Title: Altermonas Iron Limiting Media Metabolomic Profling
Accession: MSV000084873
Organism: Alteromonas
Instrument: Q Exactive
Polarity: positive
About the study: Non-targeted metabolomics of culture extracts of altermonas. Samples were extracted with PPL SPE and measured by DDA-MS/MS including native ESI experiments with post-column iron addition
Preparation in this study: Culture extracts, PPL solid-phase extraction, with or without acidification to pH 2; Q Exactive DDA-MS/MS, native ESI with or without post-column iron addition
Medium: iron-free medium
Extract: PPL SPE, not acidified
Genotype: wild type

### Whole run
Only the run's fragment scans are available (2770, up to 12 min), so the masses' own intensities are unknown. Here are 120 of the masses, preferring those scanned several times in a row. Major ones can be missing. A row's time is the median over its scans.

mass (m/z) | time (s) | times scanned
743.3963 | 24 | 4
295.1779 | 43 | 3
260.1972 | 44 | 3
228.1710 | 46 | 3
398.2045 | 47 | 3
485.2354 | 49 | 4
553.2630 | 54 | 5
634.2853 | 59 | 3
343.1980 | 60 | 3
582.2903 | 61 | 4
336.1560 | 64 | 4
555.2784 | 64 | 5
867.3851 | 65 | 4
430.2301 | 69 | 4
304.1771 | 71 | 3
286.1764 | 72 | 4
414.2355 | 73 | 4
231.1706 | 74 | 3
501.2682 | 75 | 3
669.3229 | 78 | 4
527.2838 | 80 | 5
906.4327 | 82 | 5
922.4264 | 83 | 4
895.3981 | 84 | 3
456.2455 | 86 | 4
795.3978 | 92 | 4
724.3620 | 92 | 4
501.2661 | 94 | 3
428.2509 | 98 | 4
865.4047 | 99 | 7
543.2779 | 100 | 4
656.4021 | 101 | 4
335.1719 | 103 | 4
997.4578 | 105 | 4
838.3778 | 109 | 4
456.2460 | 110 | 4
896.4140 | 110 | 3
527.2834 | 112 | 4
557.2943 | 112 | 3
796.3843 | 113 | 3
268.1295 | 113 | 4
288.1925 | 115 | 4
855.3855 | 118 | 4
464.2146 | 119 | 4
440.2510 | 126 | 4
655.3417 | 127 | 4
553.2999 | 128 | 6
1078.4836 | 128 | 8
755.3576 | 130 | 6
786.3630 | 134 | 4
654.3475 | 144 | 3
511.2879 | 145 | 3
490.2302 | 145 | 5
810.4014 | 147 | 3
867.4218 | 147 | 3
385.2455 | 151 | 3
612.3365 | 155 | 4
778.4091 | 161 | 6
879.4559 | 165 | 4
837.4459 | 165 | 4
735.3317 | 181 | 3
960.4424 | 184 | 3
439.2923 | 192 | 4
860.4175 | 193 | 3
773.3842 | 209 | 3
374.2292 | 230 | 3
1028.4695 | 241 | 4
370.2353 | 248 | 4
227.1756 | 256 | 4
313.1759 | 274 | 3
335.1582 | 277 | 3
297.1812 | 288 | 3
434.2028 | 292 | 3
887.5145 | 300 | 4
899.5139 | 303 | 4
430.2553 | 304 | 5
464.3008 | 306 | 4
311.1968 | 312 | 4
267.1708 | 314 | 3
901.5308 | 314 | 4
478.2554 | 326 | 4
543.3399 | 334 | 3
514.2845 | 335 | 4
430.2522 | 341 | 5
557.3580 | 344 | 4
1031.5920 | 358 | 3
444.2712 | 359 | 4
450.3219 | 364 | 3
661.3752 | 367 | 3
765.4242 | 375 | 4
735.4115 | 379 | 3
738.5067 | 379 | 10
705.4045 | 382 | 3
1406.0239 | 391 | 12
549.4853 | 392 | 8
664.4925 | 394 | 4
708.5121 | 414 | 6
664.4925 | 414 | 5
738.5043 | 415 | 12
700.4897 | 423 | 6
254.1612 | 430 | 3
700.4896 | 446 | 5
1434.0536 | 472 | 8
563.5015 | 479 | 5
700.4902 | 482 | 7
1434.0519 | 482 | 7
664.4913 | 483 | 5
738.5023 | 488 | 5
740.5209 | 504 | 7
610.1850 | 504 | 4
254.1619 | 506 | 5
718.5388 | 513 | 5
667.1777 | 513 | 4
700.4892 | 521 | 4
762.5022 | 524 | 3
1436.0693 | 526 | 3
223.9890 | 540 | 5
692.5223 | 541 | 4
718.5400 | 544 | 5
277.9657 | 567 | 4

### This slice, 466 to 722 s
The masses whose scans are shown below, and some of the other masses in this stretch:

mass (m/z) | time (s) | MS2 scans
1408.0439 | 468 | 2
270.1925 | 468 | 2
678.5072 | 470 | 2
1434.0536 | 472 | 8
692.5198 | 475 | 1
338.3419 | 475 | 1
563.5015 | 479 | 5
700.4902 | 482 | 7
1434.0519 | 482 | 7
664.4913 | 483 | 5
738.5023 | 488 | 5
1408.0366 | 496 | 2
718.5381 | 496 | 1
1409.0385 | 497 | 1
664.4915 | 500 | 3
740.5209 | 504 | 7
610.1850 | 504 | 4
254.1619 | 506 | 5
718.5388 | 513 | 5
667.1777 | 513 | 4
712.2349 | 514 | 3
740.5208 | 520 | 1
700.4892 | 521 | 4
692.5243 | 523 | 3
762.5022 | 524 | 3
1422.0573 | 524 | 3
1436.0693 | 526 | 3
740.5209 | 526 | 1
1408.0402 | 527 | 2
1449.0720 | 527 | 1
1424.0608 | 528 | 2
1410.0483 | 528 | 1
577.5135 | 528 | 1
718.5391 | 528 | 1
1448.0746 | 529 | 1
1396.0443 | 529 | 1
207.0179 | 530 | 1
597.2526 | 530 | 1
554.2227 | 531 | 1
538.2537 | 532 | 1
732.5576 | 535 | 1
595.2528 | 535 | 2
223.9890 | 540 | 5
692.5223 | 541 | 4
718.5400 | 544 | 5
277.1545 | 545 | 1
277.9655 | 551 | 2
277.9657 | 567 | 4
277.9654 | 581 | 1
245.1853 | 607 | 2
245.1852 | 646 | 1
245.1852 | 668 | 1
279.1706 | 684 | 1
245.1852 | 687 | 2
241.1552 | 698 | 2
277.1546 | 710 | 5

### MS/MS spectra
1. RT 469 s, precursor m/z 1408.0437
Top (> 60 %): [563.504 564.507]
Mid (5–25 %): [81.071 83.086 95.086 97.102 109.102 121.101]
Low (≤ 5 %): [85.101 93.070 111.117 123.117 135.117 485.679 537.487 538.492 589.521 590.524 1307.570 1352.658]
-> Best ion formula, uncertain: C76H149N2O16P2+. This ion alone may not settle the call. Much of the strong signal is not assigned to this ion.

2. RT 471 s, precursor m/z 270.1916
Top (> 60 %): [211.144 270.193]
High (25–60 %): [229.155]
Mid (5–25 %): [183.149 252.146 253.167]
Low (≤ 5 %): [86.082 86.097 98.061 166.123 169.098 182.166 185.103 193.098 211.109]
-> Best ion formula, uncertain: C12H24N5O2+.
Peak assignments: 270.193 precursor; 253.167 C12H21N4O2+ (loss of NH3); 211.144 C11H19N2O2+ (loss of CH5N3); 183.149 C10H19N2O+ (loss of C2H5N3O); 98.061 C5H8NO+; 86.097 C5H12N+
Ranked candidates for C12H23N5O2 [M+H]+: cyclo(L-Leu-Arg), CC(C)CC1NC(=O)C(CCCNC(=N)N)NC1=O (27%); CCC(C)C1NC(=O)C(CCCNC(=N)N)NC1=O (in silico) (3%); other (70%)

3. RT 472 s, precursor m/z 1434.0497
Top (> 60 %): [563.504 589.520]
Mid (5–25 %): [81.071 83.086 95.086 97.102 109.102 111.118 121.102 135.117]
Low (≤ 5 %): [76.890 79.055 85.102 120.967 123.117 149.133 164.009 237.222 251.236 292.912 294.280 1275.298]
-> The ion is C76H152N2NaO16P2+. This ion alone may not settle the call. Much of the strong signal is not assigned to this ion.

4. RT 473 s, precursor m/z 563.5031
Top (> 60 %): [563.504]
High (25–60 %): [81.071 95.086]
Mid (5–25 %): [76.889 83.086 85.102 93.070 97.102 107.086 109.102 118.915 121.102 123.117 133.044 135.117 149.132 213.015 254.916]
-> Likely formula C36H68O5 ([M+H-H2O]+, ion C36H67O4+). Class: Glycerolipids.
Peak assignments: 563.504 precursor; 149.132 C11H17+; 135.117 C10H15+; 123.117 C9H15+; 121.102 C9H13+; 109.102 C8H13+; 107.086 C8H11+; 97.102 C7H13+; 95.086 C7H11+; 93.070 C7H9+; 85.102 C6H13+; 83.086 C6H11+; 81.071 C6H9+

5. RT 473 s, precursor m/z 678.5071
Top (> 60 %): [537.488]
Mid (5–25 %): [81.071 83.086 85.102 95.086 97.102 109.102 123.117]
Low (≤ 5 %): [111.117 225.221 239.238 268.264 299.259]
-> Lipid: PE 31:0 (C36H72NO8P, [M+H]+). Only the total of carbons and double bonds is known.
Peak assignments: 537.488 C34H65O4+; 123.117 C9H15+; 109.102 C8H13+; 97.102 C7H13+; 95.086 C7H11+; 85.102 C6H13+; 83.086 C6H11+; 81.071 C6H9+

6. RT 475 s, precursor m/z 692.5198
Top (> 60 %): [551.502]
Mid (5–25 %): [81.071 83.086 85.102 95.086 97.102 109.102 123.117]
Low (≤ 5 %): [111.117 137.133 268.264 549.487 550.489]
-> The ion is C37H75NO8P+.

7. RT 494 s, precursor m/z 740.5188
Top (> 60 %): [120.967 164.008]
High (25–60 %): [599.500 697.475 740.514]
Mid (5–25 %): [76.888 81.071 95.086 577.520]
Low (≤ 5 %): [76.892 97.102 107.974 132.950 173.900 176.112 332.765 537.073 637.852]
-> Losses from the precursor: C2H8NO4P to 599.500. Small ions: 95.086 C7H11+. No formula scored well. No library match.

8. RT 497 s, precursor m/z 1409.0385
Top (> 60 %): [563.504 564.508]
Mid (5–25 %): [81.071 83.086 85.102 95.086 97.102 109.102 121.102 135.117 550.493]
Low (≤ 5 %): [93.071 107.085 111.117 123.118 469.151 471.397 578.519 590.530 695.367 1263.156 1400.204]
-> Small ions: 135.117 C10H15+, 121.102 C9H13+, 109.102 C8H13+, 97.102 C7H13+, 95.086 C7H11+. No formula scored well. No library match.

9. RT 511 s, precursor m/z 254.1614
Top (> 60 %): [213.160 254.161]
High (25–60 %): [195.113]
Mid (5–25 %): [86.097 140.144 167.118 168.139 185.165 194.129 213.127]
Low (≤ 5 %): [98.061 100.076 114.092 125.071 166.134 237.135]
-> Best ion formula, uncertain: C11H20N5O2+.
Peak assignments: 254.161 precursor; 237.135 C11H17N4O2+ (loss of NH3); 195.113 C10H15N2O2+ (loss of CH5N3); 194.129 C10H16N3O+ (loss of CH4N2O); 167.118 C9H15N2O+ (loss of C2H5N3O); 140.144 C9H18N+; 86.097 C5H12N+
Ranked candidates for C11H19N5O2 [M+H]+: Verpacamide A, NC(N)=NCCCC1NC(=O)C2CCCN2C1=O (44%); other (56%)

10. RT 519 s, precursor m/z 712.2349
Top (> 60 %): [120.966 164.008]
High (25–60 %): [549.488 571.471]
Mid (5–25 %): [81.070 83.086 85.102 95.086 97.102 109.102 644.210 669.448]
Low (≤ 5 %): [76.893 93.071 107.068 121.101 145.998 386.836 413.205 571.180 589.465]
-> Small ions: 109.102 C8H13+, 97.102 C7H13+, 95.086 C7H11+, 85.102 C6H13+, 83.086 C6H11+, 81.070 C6H9+. No formula scored well. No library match.

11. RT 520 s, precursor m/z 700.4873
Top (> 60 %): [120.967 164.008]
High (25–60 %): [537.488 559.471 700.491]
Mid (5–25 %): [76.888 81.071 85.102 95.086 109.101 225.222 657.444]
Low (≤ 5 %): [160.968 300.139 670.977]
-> Likely formula C36H72NO8P ([M+Na]+, ion C36H72NNaO8P+). Class: Glycerophospholipids. A better scan would help confirm this.
Peak assignments: 700.491 precursor; 559.471 C34H64NaO4+; 537.488 C34H65O4+; 225.222 C15H29O+; 164.008 C2H8NNaO4P+; 109.101 C8H13+; 95.086 C7H11+; 85.102 C6H13+; 81.071 C6H9+

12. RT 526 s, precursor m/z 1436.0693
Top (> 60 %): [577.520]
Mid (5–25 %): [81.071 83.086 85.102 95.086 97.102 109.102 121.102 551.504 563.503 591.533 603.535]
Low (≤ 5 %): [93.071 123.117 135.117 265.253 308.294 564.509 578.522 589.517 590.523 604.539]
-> Best ion formula, uncertain: C78H153N2O16P2+. This ion alone may not settle the call. Much of the strong signal is not assigned to this ion.

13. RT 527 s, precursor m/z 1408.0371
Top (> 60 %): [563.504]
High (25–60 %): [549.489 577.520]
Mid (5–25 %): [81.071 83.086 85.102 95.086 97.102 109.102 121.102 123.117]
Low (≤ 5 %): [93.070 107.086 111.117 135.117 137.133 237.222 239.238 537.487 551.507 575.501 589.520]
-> The ion is C76H149N2O16P2+. This ion alone may not settle the call. Much of the strong signal is not assigned to this ion.

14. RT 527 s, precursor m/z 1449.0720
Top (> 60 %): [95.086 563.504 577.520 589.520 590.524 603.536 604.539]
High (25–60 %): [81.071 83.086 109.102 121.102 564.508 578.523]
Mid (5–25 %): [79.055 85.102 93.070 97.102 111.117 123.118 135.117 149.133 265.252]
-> Best ion formula, uncertain: C78H152N3O16P2+. This ion alone may not settle the call. Much of the strong signal is not assigned to this ion.

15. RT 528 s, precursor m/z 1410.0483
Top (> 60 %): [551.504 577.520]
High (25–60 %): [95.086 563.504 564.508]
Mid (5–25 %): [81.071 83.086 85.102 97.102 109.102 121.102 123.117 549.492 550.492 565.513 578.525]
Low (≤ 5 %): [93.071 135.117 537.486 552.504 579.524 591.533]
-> Small ions: 123.117 C9H15+, 121.102 C9H13+, 109.102 C8H13+, 97.102 C7H13+, 95.086 C7H11+, 85.102 C6H13+, 81.071 C6H9+. No formula scored well. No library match.

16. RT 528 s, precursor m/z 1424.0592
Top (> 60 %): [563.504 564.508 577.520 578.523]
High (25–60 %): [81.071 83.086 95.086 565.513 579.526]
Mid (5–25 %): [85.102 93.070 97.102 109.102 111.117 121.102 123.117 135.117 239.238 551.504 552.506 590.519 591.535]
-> Small ions: 135.117 C10H15+, 123.117 C9H15+, 121.102 C9H13+, 111.117 C8H15+, 109.102 C8H13+, 97.102 C7H13+, 95.086 C7H11+, 93.070 C7H9+, 83.086 C6H11+, 81.071 C6H9+. No formula scored well. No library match.

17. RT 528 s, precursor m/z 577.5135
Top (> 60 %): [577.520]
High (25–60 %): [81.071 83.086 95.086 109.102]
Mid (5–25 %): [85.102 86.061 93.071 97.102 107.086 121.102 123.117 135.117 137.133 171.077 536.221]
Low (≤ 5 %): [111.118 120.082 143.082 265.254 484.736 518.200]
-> Small ions: 171.077 C7H11N2O3+, 143.082 C6H11N2O2+, 137.133 C10H17+, 135.117 C10H15+, 123.117 C9H15+, 121.102 C9H13+, 109.102 C8H13+, 107.086 C8H11+, 97.102 C7H13+, 95.086 C7H11+, 93.071 C7H9+, 86.061 C4H8NO+, 85.102 C6H13+, 83.086 C6H11+. No formula scored well. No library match.

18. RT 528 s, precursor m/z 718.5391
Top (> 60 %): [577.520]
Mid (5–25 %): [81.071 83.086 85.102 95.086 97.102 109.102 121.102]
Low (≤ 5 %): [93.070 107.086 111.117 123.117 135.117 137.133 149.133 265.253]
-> PE 34:1, C39H76NO8P, [M+H]+; phosphatidylethanolamine by its class-specific fragments.
Peak assignments: 577.520 C37H69O4+; 135.117 C10H15+; 123.117 C9H15+; 121.102 C9H13+; 109.102 C8H13+; 97.102 C7H13+; 95.086 C7H11+; 85.102 C6H13+; 83.086 C6H11+; 81.071 C6H9+

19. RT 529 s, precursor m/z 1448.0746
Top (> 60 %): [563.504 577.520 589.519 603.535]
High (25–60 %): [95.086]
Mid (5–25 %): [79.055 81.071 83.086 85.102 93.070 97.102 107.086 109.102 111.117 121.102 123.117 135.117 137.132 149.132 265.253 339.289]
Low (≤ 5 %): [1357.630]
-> Small ions: 149.132 C11H17+, 137.132 C10H17+, 135.117 C10H15+, 123.117 C9H15+, 121.102 C9H13+, 111.117 C8H15+, 109.102 C8H13+, 107.086 C8H11+, 97.102 C7H13+, 95.086 C7H11+, 93.070 C7H9+, 85.102 C6H13+, 83.086 C6H11+, 81.071 C6H9+. No formula scored well. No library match.

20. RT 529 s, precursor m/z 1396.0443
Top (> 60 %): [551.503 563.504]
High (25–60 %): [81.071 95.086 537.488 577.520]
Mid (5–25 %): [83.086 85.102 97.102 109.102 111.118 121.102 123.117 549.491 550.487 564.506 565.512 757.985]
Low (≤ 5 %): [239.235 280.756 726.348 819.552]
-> Small ions: 123.117 C9H15+, 121.102 C9H13+, 109.102 C8H13+, 97.102 C7H13+, 95.086 C7H11+, 83.086 C6H11+. No formula scored well. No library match.

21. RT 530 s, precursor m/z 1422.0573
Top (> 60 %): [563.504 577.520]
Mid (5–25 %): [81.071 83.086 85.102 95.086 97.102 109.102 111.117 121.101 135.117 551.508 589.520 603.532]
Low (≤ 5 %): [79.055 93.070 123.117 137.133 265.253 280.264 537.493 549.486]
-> Small ions: 135.117 C10H15+, 121.101 C9H13+, 111.117 C8H15+, 109.102 C8H13+, 95.086 C7H11+, 85.102 C6H13+, 81.071 C6H9+. No formula scored well. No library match.

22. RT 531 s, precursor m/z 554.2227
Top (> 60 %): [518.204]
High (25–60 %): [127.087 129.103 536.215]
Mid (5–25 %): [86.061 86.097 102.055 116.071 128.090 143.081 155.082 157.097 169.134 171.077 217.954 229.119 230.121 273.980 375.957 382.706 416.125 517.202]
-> Small ions: 171.077 C7H11N2O3+, 169.134 C9H17N2O+, 157.097 C7H13N2O2+, 155.082 C7H11N2O2+, 143.081 C6H11N2O2+, 129.103 C6H13N2O+, 127.087 C6H11N2O+, 116.071 C5H10NO2+, 102.055 C4H8NO2+, 86.097 C5H12N+, 86.061 C4H8NO+. No formula scored well. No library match.

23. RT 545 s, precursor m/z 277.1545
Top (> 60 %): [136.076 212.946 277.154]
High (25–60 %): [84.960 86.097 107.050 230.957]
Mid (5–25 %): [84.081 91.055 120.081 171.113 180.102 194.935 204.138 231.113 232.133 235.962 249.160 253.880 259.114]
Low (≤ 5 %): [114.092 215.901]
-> [M+H]+ of C15H20N2O3; a weak lead is Cyclo(Tyr-Leu), CC(C)CC1NC(=O)C(Cc2ccc(O)cc2)NC1=O or something close to it.
Peak assignments: 277.154 precursor; 249.160 C14H21N2O2+ (loss of CO); 232.133 C14H18NO2+ (loss of CH3NO); 231.113 C13H15N2O2+ (loss of C2H6O); 204.138 C13H18NO+ (loss of C2H3NO2); 180.102 C10H14NO2+ (loss of C5H7NO); 171.113 C8H15N2O2+; 136.076 C8H10NO+; 120.081 C8H10N+; 114.092 C6H12NO+; 107.050 C7H7O+; 91.055 C7H7+; 86.097 C5H12N+; 84.081 C5H10N+
Ranked candidates for C15H20N2O3 [M+H]+: Cyclo(Tyr-Leu), CC(C)CC1NC(=O)C(Cc2ccc(O)cc2)NC1=O (37%); CCC(C)C1NC(=O)C(Cc2ccc(O)cc2)NC1=O (12%); other (51%)

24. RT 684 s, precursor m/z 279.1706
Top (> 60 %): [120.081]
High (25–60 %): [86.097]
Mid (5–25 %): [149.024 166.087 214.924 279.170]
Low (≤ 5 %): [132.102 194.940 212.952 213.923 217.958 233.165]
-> [M+H]+ of C15H22N2O3; a weak lead is H-Phe-Leu-OH, CC(C)CC(NC(=O)C(N)Cc1ccccc1)C(=O)O or something close to it. Class: Carboxylic acids and derivatives.
Peak assignments: 166.087 C9H12NO2+; 149.024 C8H5O3+; 120.081 C8H10N+; 86.097 C5H12N+

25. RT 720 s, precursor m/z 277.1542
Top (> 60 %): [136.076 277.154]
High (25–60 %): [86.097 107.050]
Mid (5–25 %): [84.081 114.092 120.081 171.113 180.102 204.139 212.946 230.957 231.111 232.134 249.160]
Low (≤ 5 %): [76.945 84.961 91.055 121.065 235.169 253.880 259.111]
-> [M+H]+ of C15H20N2O3; a weak lead is Cyclo(Tyr-Leu), CC(C)CC1NC(=O)C(Cc2ccc(O)cc2)NC1=O or something close to it. Class: Carboxylic acids and derivatives.
Peak assignments: 277.154 precursor; 249.160 C14H21N2O2+ (loss of CO); 232.134 C14H18NO2+ (loss of CH3NO); 204.139 C13H18NO+ (loss of C2H3NO2); 180.102 C10H14NO2+ (loss of C5H7NO); 171.113 C8H15N2O2+; 136.076 C8H10NO+; 120.081 C8H10N+; 114.092 C6H12NO+; 107.050 C7H7O+; 91.055 C7H7+; 86.097 C5H12N+; 84.081 C5H10N+

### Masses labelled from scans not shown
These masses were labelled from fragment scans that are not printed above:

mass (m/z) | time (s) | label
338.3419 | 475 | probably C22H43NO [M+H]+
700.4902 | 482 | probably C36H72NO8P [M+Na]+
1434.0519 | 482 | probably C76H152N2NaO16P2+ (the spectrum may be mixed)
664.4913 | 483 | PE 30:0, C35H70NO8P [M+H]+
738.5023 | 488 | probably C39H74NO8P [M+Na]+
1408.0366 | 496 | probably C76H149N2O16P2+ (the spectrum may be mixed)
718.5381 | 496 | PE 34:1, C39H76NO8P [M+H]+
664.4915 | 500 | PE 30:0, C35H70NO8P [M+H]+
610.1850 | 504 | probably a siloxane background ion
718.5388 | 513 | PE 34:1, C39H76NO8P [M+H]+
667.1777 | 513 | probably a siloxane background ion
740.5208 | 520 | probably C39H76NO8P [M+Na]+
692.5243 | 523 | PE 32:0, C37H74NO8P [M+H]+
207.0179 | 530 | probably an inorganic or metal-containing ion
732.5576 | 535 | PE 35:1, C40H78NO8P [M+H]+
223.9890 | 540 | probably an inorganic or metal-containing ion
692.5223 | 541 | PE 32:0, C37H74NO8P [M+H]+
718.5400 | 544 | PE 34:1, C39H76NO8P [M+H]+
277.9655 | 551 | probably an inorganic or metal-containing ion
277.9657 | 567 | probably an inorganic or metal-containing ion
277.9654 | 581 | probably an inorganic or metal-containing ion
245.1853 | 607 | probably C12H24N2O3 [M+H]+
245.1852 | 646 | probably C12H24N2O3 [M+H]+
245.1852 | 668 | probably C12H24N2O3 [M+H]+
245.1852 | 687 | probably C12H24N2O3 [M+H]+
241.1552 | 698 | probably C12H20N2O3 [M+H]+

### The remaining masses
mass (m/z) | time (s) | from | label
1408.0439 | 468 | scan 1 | tentatively C76H149N2O16P2+ (the spectrum may be mixed)
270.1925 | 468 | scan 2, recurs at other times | tentatively C12H24N5O2+ (perhaps background, or a peak's tail)
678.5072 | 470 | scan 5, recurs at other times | PE 31:0, C36H72NO8P [M+H]+ (perhaps background, or a peak's tail)
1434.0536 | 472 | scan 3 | probably C76H152N2NaO16P2+ (the spectrum may be mixed)
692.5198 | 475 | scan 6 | probably C37H75NO8P+
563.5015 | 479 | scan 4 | probably C36H68O5 [M+H-H2O]+
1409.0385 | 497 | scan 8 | unassigned
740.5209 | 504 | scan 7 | unassigned
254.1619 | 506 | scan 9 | tentatively C11H20N5O2+
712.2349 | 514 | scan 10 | unassigned
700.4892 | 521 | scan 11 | probably C36H72NO8P [M+Na]+
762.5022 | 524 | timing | probably [M+2Na-H]+ of the molecule that gives 718.5391 (PE 34:1)
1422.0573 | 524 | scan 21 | unassigned
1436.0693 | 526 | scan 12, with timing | probably [2M+H]+ of the molecule that gives 718.5391 (PE 34:1)
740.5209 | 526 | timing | probably [M+Na]+ of the molecule that gives 718.5391 (PE 34:1)
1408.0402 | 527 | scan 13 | probably C76H149N2O16P2+ (the spectrum may be mixed)
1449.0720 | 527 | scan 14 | tentatively C78H152N3O16P2+ (the spectrum may be mixed)
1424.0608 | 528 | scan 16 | unassigned
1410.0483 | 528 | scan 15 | unassigned
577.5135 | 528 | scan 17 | unassigned
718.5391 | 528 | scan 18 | PE 34:1, C39H76NO8P [M+H]+
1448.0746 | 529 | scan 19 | unassigned
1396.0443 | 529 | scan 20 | unassigned
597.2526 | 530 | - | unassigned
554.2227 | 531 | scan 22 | unassigned
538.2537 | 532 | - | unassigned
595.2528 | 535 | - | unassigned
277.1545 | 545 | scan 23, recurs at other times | tentatively Cyclo(Tyr-Leu) or an isomer, C15H20N2O3 [M+H]+ (perhaps background, or a peak's tail)
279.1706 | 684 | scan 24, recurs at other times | tentatively H-Phe-Leu-OH or an isomer, C15H22N2O3 [M+H]+ (perhaps background, or a peak's tail)
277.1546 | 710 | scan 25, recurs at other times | tentatively Cyclo(Tyr-Leu) or an isomer, C15H20N2O3 [M+H]+ (perhaps background, or a peak's tail)

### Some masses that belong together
- At 528 s, 4 masses probably come from one molecule, PE 34:1 (C39H76NO8P): 718.5391 [M+H]+, 740.5209 [M+Na]+, 762.5022 [M+2Na-H]+ and 1436.0693 [2M+H]+.